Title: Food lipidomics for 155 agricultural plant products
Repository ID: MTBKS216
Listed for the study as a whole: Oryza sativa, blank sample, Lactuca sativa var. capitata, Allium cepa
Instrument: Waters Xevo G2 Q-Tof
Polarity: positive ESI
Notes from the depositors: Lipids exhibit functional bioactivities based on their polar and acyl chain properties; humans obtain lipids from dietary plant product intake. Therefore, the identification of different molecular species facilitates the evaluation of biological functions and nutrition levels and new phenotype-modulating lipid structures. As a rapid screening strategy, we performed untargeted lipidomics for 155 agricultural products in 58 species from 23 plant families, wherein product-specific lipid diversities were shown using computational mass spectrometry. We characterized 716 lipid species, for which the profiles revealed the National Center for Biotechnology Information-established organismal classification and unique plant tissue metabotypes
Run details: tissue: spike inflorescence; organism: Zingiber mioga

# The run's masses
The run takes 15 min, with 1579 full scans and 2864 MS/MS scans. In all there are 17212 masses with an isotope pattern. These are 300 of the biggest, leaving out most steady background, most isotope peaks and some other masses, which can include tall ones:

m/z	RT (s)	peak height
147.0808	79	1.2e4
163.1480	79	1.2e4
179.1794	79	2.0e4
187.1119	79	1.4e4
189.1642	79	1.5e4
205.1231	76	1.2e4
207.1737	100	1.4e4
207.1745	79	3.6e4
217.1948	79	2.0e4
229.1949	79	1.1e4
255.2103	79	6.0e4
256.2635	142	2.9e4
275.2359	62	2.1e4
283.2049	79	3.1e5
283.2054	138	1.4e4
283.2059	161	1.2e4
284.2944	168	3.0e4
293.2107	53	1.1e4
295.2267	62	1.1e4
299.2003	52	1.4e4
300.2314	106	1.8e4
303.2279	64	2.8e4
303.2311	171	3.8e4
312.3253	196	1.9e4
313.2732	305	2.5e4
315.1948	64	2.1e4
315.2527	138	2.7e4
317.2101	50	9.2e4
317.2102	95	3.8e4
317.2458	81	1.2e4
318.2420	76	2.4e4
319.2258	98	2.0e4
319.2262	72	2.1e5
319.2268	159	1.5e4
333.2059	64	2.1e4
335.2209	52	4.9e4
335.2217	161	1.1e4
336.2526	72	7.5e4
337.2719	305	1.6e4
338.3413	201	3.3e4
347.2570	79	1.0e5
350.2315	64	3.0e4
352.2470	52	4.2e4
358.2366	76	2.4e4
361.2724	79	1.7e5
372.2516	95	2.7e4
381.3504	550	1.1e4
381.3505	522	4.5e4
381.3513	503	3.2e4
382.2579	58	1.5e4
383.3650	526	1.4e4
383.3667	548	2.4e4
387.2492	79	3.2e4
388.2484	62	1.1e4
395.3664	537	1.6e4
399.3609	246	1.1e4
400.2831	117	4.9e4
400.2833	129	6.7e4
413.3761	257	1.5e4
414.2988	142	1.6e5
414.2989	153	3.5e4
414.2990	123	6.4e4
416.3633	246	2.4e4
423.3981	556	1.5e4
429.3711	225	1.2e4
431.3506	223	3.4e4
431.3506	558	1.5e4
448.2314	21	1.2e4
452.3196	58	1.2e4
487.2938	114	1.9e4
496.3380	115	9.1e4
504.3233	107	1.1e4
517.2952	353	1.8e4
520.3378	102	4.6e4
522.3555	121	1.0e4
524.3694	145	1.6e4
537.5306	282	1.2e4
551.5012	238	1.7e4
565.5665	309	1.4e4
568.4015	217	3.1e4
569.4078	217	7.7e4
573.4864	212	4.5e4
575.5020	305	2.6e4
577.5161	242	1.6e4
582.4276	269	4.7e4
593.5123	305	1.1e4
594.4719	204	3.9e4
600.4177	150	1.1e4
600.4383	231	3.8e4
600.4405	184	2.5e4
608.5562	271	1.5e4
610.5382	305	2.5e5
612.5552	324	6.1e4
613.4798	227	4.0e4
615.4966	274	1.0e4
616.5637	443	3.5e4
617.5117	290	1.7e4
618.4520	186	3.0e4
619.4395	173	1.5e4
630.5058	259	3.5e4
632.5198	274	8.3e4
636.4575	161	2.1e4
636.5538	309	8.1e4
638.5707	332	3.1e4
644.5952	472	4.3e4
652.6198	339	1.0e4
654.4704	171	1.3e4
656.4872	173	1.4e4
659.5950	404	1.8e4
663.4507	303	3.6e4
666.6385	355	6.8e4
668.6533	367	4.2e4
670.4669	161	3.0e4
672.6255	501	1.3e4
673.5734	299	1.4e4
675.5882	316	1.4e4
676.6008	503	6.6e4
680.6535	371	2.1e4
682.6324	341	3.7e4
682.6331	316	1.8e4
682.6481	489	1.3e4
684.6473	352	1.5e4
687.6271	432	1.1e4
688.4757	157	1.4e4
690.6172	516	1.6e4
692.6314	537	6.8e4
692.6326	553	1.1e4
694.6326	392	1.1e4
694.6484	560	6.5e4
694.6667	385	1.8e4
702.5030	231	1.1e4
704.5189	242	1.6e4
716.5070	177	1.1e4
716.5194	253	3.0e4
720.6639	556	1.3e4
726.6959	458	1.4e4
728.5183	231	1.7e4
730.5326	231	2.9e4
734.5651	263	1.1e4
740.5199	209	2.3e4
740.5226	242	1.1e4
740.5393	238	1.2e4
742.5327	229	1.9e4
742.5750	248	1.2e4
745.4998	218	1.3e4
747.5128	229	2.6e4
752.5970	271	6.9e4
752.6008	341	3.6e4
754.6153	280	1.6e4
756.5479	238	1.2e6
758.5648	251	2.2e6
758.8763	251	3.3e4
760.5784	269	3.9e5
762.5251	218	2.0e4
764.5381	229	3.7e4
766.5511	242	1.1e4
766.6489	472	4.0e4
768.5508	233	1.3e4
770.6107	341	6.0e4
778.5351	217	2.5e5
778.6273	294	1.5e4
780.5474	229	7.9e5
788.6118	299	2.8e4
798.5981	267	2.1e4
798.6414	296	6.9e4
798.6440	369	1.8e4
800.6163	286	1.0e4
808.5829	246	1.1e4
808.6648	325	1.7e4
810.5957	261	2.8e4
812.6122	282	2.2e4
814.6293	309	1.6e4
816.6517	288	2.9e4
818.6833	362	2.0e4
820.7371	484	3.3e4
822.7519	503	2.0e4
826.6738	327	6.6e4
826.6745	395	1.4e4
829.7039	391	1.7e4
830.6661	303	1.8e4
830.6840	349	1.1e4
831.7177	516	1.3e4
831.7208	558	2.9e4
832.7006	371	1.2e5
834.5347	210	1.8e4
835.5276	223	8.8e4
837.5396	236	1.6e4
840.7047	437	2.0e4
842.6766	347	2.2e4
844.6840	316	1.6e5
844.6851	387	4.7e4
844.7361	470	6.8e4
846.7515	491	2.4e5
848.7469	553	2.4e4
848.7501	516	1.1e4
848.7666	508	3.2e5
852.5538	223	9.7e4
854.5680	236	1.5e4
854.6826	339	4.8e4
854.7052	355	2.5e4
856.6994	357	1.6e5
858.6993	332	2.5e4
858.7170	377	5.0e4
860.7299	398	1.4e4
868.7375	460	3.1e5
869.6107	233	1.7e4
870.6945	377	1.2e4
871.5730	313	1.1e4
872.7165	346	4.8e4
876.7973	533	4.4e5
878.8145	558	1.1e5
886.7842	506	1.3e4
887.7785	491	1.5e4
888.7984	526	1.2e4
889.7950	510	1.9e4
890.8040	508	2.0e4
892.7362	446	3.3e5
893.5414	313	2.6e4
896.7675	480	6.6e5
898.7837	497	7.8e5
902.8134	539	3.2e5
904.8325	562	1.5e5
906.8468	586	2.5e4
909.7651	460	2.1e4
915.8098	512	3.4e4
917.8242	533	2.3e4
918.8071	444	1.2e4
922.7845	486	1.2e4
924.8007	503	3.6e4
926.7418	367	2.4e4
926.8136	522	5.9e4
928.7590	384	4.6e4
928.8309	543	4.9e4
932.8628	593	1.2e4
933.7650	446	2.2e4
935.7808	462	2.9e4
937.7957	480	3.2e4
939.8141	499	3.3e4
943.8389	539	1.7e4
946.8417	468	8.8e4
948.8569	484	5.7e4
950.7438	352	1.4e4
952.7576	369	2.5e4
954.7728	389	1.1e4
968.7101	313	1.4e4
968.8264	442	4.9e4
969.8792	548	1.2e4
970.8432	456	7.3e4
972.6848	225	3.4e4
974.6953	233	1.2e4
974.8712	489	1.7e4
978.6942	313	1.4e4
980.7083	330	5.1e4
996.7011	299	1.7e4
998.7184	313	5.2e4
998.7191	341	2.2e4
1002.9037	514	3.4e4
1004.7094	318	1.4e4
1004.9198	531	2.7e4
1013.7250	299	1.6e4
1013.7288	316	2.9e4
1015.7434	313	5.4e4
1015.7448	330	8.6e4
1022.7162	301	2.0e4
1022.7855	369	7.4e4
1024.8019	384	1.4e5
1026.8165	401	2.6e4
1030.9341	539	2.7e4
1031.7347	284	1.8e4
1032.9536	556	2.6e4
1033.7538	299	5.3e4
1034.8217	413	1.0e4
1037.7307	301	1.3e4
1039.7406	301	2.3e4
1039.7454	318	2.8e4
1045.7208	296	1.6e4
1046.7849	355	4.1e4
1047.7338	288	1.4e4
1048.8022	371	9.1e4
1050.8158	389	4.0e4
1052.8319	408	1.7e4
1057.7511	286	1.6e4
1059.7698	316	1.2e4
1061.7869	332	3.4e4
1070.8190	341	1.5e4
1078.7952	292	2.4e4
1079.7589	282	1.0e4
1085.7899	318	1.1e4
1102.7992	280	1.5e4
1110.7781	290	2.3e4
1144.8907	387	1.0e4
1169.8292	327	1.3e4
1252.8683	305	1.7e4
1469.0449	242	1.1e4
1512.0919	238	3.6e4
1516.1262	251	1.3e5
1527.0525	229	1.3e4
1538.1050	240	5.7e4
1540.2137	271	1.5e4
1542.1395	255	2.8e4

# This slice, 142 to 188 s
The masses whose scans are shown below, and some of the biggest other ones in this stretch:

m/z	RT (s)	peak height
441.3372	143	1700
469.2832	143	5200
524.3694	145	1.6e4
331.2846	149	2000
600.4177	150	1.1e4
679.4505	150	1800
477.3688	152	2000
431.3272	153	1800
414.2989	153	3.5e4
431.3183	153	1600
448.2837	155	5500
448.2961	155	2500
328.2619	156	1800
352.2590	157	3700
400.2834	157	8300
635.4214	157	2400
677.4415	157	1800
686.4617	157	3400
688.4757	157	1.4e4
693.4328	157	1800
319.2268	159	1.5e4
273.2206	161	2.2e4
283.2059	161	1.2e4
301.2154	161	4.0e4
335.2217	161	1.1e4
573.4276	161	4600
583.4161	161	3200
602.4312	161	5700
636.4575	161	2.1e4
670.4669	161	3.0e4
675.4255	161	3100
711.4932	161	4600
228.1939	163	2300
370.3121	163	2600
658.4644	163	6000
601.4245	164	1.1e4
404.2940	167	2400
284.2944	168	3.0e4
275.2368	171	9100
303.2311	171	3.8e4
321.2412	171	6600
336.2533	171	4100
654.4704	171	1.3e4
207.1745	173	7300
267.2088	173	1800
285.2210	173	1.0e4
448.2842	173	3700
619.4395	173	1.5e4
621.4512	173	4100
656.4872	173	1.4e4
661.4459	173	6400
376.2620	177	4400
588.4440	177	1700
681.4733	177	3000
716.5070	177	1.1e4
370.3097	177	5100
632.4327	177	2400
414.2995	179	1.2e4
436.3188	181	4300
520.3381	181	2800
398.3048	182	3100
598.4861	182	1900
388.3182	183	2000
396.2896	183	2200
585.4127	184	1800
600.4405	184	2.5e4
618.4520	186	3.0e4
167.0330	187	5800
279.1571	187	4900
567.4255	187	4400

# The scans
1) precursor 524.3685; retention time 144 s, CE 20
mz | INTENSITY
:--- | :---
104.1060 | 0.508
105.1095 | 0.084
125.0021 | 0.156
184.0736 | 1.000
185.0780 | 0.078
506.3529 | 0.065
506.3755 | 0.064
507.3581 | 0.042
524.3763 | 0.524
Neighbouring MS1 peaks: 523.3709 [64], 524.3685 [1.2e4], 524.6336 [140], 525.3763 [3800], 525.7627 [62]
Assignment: Level 3: LPC 18:0 | C26H54NO7P | [M+H]+.

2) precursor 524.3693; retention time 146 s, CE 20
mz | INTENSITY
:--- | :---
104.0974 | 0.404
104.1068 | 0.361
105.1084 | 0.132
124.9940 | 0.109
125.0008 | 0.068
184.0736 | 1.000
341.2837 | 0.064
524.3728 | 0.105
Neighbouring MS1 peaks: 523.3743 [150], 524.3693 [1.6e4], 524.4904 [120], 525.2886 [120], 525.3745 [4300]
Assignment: Level 3: LPC 18:0 | C26H54NO7P | [M+H]+.

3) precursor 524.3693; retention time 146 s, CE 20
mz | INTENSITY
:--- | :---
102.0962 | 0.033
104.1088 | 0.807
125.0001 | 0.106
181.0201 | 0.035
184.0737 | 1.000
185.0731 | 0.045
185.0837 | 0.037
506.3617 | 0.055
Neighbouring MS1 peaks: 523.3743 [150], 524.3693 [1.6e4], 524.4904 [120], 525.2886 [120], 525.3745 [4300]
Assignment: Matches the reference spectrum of LPC 18:0: C26H54NO7P, ion [M+H]+. The spectrum gives chain length, not branching or attachment site. Compound class: lysophosphatidylcholine.

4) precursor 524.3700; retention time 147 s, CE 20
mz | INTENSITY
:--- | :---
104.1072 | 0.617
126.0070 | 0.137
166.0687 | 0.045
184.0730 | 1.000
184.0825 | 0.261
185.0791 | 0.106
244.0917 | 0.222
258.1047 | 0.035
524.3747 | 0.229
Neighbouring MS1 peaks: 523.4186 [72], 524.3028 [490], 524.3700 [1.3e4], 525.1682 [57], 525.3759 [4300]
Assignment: Level 3: LPC 18:0 | C26H54NO7P | [M+H]+.

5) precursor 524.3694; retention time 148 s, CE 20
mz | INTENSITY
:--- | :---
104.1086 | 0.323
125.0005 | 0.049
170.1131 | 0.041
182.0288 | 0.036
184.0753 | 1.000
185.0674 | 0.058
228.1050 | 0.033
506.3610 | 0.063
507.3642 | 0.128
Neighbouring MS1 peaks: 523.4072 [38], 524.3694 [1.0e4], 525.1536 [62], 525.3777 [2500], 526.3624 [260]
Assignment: Ion formula C26H55NO7P+; adduct and structure open. Likely class: Glycerophospholipids.

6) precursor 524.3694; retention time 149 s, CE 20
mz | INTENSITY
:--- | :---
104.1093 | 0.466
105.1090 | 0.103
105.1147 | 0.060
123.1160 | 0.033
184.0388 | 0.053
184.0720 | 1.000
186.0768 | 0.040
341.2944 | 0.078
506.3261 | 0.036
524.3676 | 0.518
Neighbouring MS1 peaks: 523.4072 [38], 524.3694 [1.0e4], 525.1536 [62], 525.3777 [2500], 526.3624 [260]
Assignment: Ion formula C26H55NO7P+; adduct and structure open. Likely class: Glycerophospholipids.

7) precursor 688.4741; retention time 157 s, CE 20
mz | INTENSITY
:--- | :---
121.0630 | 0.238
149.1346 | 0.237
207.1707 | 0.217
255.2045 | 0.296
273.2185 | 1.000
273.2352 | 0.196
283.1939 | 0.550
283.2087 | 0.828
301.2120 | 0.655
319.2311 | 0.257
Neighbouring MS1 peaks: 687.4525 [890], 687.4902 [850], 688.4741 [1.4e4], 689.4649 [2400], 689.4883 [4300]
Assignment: Ion formula probably C40H66NO8+. This ion alone may not settle the call. Much of the strong signal is not assigned to this ion.

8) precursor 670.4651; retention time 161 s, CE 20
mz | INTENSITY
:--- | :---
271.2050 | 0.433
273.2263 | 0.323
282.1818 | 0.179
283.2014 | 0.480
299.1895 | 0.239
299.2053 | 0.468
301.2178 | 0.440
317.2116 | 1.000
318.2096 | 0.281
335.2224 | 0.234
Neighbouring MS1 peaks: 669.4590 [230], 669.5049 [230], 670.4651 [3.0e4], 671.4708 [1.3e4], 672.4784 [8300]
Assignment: Ion formula probably C40H64NO7+.

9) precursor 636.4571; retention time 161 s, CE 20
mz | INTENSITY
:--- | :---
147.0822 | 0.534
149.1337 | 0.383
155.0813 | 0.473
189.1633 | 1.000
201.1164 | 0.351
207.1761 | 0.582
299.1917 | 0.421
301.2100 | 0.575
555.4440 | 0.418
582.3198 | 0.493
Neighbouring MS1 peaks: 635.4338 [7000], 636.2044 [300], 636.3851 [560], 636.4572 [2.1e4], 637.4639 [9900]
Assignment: No confident match or formula.

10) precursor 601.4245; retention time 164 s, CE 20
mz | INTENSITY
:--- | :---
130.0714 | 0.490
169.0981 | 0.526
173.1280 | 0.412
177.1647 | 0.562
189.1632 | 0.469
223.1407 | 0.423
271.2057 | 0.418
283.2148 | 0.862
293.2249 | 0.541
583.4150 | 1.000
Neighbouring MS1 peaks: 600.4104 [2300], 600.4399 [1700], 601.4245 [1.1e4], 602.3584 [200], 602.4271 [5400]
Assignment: Precursor loses H2O to 583.4150.

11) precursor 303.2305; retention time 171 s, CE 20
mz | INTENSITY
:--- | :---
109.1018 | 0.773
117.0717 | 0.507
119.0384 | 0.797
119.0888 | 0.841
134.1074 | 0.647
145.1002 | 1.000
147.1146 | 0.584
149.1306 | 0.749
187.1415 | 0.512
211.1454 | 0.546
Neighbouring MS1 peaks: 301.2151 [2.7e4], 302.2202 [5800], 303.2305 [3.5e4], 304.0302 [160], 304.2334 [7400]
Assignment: Ion formula C20H31O2+; adduct and structure open. Much of the strong signal is not assigned to this ion.

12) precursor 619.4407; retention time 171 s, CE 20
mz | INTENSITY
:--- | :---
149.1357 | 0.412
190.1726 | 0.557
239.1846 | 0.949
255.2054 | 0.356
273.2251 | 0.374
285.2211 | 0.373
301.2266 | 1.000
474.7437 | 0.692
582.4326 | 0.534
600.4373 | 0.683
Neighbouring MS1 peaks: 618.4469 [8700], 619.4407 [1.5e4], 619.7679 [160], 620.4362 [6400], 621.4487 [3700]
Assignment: Not annotated.

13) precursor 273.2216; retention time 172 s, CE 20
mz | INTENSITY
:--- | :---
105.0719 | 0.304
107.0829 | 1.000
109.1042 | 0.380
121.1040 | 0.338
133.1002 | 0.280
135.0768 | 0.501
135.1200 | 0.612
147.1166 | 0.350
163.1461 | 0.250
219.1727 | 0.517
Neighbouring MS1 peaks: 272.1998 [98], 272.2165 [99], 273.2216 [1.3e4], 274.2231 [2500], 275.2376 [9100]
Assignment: Ion formula probably C19H29O+. This scan alone may not settle the call. Much of the strong signal is not assigned to this ion.

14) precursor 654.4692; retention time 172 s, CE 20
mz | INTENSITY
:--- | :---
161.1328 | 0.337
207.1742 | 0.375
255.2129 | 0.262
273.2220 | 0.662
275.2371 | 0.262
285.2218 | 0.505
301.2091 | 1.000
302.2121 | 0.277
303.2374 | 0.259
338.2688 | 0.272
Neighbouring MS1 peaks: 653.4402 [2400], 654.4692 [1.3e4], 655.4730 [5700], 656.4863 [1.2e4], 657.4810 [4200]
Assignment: By mass alone: 161.1328 C12H17+.

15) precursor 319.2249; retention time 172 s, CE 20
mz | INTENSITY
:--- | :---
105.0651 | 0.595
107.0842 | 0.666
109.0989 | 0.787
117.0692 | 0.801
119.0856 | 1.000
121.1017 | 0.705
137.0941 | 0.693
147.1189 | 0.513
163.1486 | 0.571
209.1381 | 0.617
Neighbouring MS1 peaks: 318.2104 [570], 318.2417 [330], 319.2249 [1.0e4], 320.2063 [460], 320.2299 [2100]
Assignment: Ion formula C20H31O3+; adduct and structure open. Much of the strong signal is not assigned to this ion.

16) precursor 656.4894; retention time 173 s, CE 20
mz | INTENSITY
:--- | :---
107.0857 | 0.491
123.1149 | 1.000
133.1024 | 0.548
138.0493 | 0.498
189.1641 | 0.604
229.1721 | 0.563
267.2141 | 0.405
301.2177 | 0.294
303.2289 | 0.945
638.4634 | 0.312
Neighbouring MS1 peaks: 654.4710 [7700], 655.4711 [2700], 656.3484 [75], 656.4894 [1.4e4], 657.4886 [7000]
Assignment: By mass alone: 107.0857 C8H11+.

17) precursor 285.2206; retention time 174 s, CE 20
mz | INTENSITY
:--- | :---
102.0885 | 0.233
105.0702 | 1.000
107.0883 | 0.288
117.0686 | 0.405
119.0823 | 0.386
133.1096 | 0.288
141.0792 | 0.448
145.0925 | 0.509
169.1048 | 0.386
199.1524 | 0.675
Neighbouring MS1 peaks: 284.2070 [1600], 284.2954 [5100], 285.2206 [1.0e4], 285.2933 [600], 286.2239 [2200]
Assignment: Ion formula probably C20H29O+. Much of the strong signal is not assigned to this ion.

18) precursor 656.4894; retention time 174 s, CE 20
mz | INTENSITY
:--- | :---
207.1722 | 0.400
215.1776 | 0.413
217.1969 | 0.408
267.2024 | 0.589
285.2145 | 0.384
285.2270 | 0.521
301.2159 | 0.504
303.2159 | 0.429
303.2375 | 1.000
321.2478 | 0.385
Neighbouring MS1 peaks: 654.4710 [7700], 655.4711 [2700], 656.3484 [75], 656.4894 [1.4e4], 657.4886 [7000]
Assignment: Unassigned.

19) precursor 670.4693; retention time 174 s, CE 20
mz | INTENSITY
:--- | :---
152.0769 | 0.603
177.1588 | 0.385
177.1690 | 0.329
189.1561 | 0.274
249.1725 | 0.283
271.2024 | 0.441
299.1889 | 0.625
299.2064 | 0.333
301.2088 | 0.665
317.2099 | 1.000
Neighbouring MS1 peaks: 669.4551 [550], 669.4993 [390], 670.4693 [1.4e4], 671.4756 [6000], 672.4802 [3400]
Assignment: Ion formula probably C40H64NO7+. This scan alone may not settle the call.

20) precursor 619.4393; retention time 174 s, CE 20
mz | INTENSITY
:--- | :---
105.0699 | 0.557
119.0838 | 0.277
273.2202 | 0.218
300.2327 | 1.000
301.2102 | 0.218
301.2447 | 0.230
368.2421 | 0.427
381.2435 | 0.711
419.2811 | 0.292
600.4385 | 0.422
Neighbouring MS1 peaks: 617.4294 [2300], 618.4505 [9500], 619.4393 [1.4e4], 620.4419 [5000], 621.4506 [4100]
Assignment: By mass alone: 105.0699 C8H9+.

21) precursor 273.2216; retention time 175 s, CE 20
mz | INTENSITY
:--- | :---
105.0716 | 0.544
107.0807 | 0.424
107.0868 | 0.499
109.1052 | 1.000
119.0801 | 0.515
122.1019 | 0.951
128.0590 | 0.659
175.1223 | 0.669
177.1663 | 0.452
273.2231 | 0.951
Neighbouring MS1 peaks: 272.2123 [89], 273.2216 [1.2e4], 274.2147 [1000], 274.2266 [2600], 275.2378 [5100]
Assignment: Ion formula probably C19H29O+. This scan alone may not settle the call. Much of the strong signal is not assigned to this ion.

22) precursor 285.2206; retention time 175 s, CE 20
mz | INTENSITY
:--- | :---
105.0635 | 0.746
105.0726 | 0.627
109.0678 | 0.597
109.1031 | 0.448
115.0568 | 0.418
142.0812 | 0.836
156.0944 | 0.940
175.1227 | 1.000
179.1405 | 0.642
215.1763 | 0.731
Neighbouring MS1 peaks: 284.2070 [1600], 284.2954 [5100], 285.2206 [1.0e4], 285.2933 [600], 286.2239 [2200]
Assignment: Ion formula probably C20H29O+. Much of the strong signal is not assigned to this ion.

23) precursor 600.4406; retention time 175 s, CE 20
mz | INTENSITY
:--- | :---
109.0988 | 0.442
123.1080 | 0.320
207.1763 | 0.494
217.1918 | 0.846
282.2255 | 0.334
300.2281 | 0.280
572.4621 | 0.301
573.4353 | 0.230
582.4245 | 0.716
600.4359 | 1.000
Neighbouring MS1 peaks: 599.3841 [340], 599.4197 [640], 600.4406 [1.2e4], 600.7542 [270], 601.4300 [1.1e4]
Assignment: No annotation.

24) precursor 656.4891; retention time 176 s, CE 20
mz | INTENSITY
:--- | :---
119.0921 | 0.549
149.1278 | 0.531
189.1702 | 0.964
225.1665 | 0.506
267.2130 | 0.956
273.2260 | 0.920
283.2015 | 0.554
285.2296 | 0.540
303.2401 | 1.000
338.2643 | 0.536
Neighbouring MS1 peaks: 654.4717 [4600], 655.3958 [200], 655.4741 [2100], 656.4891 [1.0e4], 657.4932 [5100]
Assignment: By mass alone: 149.1278 C6H17N2O2+.

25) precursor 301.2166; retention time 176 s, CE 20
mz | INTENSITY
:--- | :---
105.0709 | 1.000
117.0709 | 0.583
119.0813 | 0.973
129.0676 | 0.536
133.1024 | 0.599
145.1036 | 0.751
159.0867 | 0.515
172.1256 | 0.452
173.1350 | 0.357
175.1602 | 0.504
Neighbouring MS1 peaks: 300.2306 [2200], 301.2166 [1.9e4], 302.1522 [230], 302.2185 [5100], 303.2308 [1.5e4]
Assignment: Ion formula probably C20H29O2+. This scan alone may not settle the call. Much of the strong signal is not assigned to this ion.

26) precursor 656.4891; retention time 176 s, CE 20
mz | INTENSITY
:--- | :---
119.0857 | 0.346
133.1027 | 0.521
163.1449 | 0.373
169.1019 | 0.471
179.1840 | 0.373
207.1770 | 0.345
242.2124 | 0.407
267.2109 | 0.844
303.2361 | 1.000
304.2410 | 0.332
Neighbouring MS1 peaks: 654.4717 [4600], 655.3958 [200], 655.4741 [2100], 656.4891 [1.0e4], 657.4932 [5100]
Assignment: By mass alone: 169.1019 C13H13+, 119.0857 C9H11+.

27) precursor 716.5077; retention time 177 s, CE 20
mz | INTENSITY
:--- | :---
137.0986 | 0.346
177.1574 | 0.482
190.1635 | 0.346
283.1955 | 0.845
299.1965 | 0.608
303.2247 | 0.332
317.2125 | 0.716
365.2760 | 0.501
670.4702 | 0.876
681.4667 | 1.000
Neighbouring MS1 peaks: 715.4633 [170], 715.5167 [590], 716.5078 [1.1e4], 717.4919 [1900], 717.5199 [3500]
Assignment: Precursor loses C2H6O to 670.4702.

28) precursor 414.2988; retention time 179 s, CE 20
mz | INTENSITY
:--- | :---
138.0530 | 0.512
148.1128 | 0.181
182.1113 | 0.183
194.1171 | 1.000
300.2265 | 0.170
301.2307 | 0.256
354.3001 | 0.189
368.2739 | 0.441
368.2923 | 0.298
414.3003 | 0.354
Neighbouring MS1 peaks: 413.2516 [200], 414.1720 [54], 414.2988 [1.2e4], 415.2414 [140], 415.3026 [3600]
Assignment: Ion formula probably C26H40NO3+.

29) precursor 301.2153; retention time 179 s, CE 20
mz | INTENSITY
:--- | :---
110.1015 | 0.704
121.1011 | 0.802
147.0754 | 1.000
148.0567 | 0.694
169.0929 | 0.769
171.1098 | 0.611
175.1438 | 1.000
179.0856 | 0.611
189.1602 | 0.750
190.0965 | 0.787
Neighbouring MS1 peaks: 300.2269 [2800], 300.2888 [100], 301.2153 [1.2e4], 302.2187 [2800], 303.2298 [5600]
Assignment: Ion formula probably C20H29O2+. Much of the strong signal is not assigned to this ion.

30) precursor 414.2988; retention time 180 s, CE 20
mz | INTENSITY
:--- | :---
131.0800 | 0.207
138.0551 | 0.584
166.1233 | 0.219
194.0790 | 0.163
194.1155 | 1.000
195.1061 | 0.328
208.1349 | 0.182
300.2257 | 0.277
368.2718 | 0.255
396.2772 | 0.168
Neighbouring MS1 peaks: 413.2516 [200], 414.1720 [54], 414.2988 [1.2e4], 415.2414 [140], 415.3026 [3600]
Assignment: Ion formula probably C26H40NO3+. The call may need more than this one scan.

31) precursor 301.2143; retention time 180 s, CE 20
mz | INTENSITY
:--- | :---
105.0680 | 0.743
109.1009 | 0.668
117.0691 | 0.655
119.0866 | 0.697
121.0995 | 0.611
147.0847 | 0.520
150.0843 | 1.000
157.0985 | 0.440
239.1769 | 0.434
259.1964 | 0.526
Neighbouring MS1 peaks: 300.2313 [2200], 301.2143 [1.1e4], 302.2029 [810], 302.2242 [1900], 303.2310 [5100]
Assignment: Ion formula probably C20H29O2+. Much of the strong signal is not assigned to this ion.

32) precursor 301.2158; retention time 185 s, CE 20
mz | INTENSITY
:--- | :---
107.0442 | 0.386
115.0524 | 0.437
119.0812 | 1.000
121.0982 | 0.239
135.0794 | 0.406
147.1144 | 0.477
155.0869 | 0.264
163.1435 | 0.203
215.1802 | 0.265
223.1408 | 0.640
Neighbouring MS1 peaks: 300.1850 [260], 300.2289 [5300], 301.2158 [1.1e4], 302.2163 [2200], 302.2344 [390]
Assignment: No annotation.

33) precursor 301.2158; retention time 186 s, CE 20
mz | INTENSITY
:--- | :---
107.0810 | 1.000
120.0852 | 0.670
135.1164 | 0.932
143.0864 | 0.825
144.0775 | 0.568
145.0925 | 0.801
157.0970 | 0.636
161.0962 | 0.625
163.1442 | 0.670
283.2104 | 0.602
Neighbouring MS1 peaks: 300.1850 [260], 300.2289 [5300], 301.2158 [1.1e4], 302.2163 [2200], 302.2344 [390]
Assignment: Ion formula probably C20H29O2+. Much of the strong signal is not assigned to this ion.

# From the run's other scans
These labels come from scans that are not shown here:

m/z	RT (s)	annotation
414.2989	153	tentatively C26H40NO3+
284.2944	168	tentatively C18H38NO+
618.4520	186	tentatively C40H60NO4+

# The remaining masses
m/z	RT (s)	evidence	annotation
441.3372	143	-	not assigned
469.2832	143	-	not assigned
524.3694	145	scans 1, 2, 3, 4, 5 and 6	LPC 18:0, C26H54NO7P [M+H]+
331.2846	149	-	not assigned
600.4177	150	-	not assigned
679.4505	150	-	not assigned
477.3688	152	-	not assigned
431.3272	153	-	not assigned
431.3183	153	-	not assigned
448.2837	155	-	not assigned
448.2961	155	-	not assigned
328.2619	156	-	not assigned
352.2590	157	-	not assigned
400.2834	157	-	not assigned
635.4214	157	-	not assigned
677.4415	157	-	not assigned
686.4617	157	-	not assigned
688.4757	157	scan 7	tentatively C40H66NO8+ (the spectrum may be mixed)
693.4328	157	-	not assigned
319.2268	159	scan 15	probably C20H31O3+ (the spectrum may be mixed)
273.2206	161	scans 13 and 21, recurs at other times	tentatively C19H29O+ (the spectrum may be mixed) (perhaps background, or a peak's tail)
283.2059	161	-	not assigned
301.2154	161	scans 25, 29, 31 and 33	tentatively C20H29O2+ (the spectrum may be mixed)
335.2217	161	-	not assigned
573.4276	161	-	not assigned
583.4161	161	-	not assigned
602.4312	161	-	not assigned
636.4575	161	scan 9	not assigned
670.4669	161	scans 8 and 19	tentatively C40H64NO7+
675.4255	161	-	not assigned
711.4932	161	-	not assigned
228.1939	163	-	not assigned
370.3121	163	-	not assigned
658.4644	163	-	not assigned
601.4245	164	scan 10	not assigned
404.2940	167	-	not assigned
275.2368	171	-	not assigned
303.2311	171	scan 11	probably C20H31O2+ (the spectrum may be mixed)
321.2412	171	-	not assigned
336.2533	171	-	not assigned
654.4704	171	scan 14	not assigned
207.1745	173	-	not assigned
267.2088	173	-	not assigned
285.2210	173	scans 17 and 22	tentatively C20H29O+ (the spectrum may be mixed)
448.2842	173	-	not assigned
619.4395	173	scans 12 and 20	not assigned
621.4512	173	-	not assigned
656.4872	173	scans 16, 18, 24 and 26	not assigned
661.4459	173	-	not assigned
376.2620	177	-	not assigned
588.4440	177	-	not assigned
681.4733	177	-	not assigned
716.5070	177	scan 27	not assigned
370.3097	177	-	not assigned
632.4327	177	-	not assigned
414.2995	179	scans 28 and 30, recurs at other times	tentatively C26H40NO3+ (perhaps background, or a peak's tail)
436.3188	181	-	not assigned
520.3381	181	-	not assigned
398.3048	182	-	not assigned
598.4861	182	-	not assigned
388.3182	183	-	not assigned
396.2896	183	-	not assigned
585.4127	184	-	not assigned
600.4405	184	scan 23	not assigned
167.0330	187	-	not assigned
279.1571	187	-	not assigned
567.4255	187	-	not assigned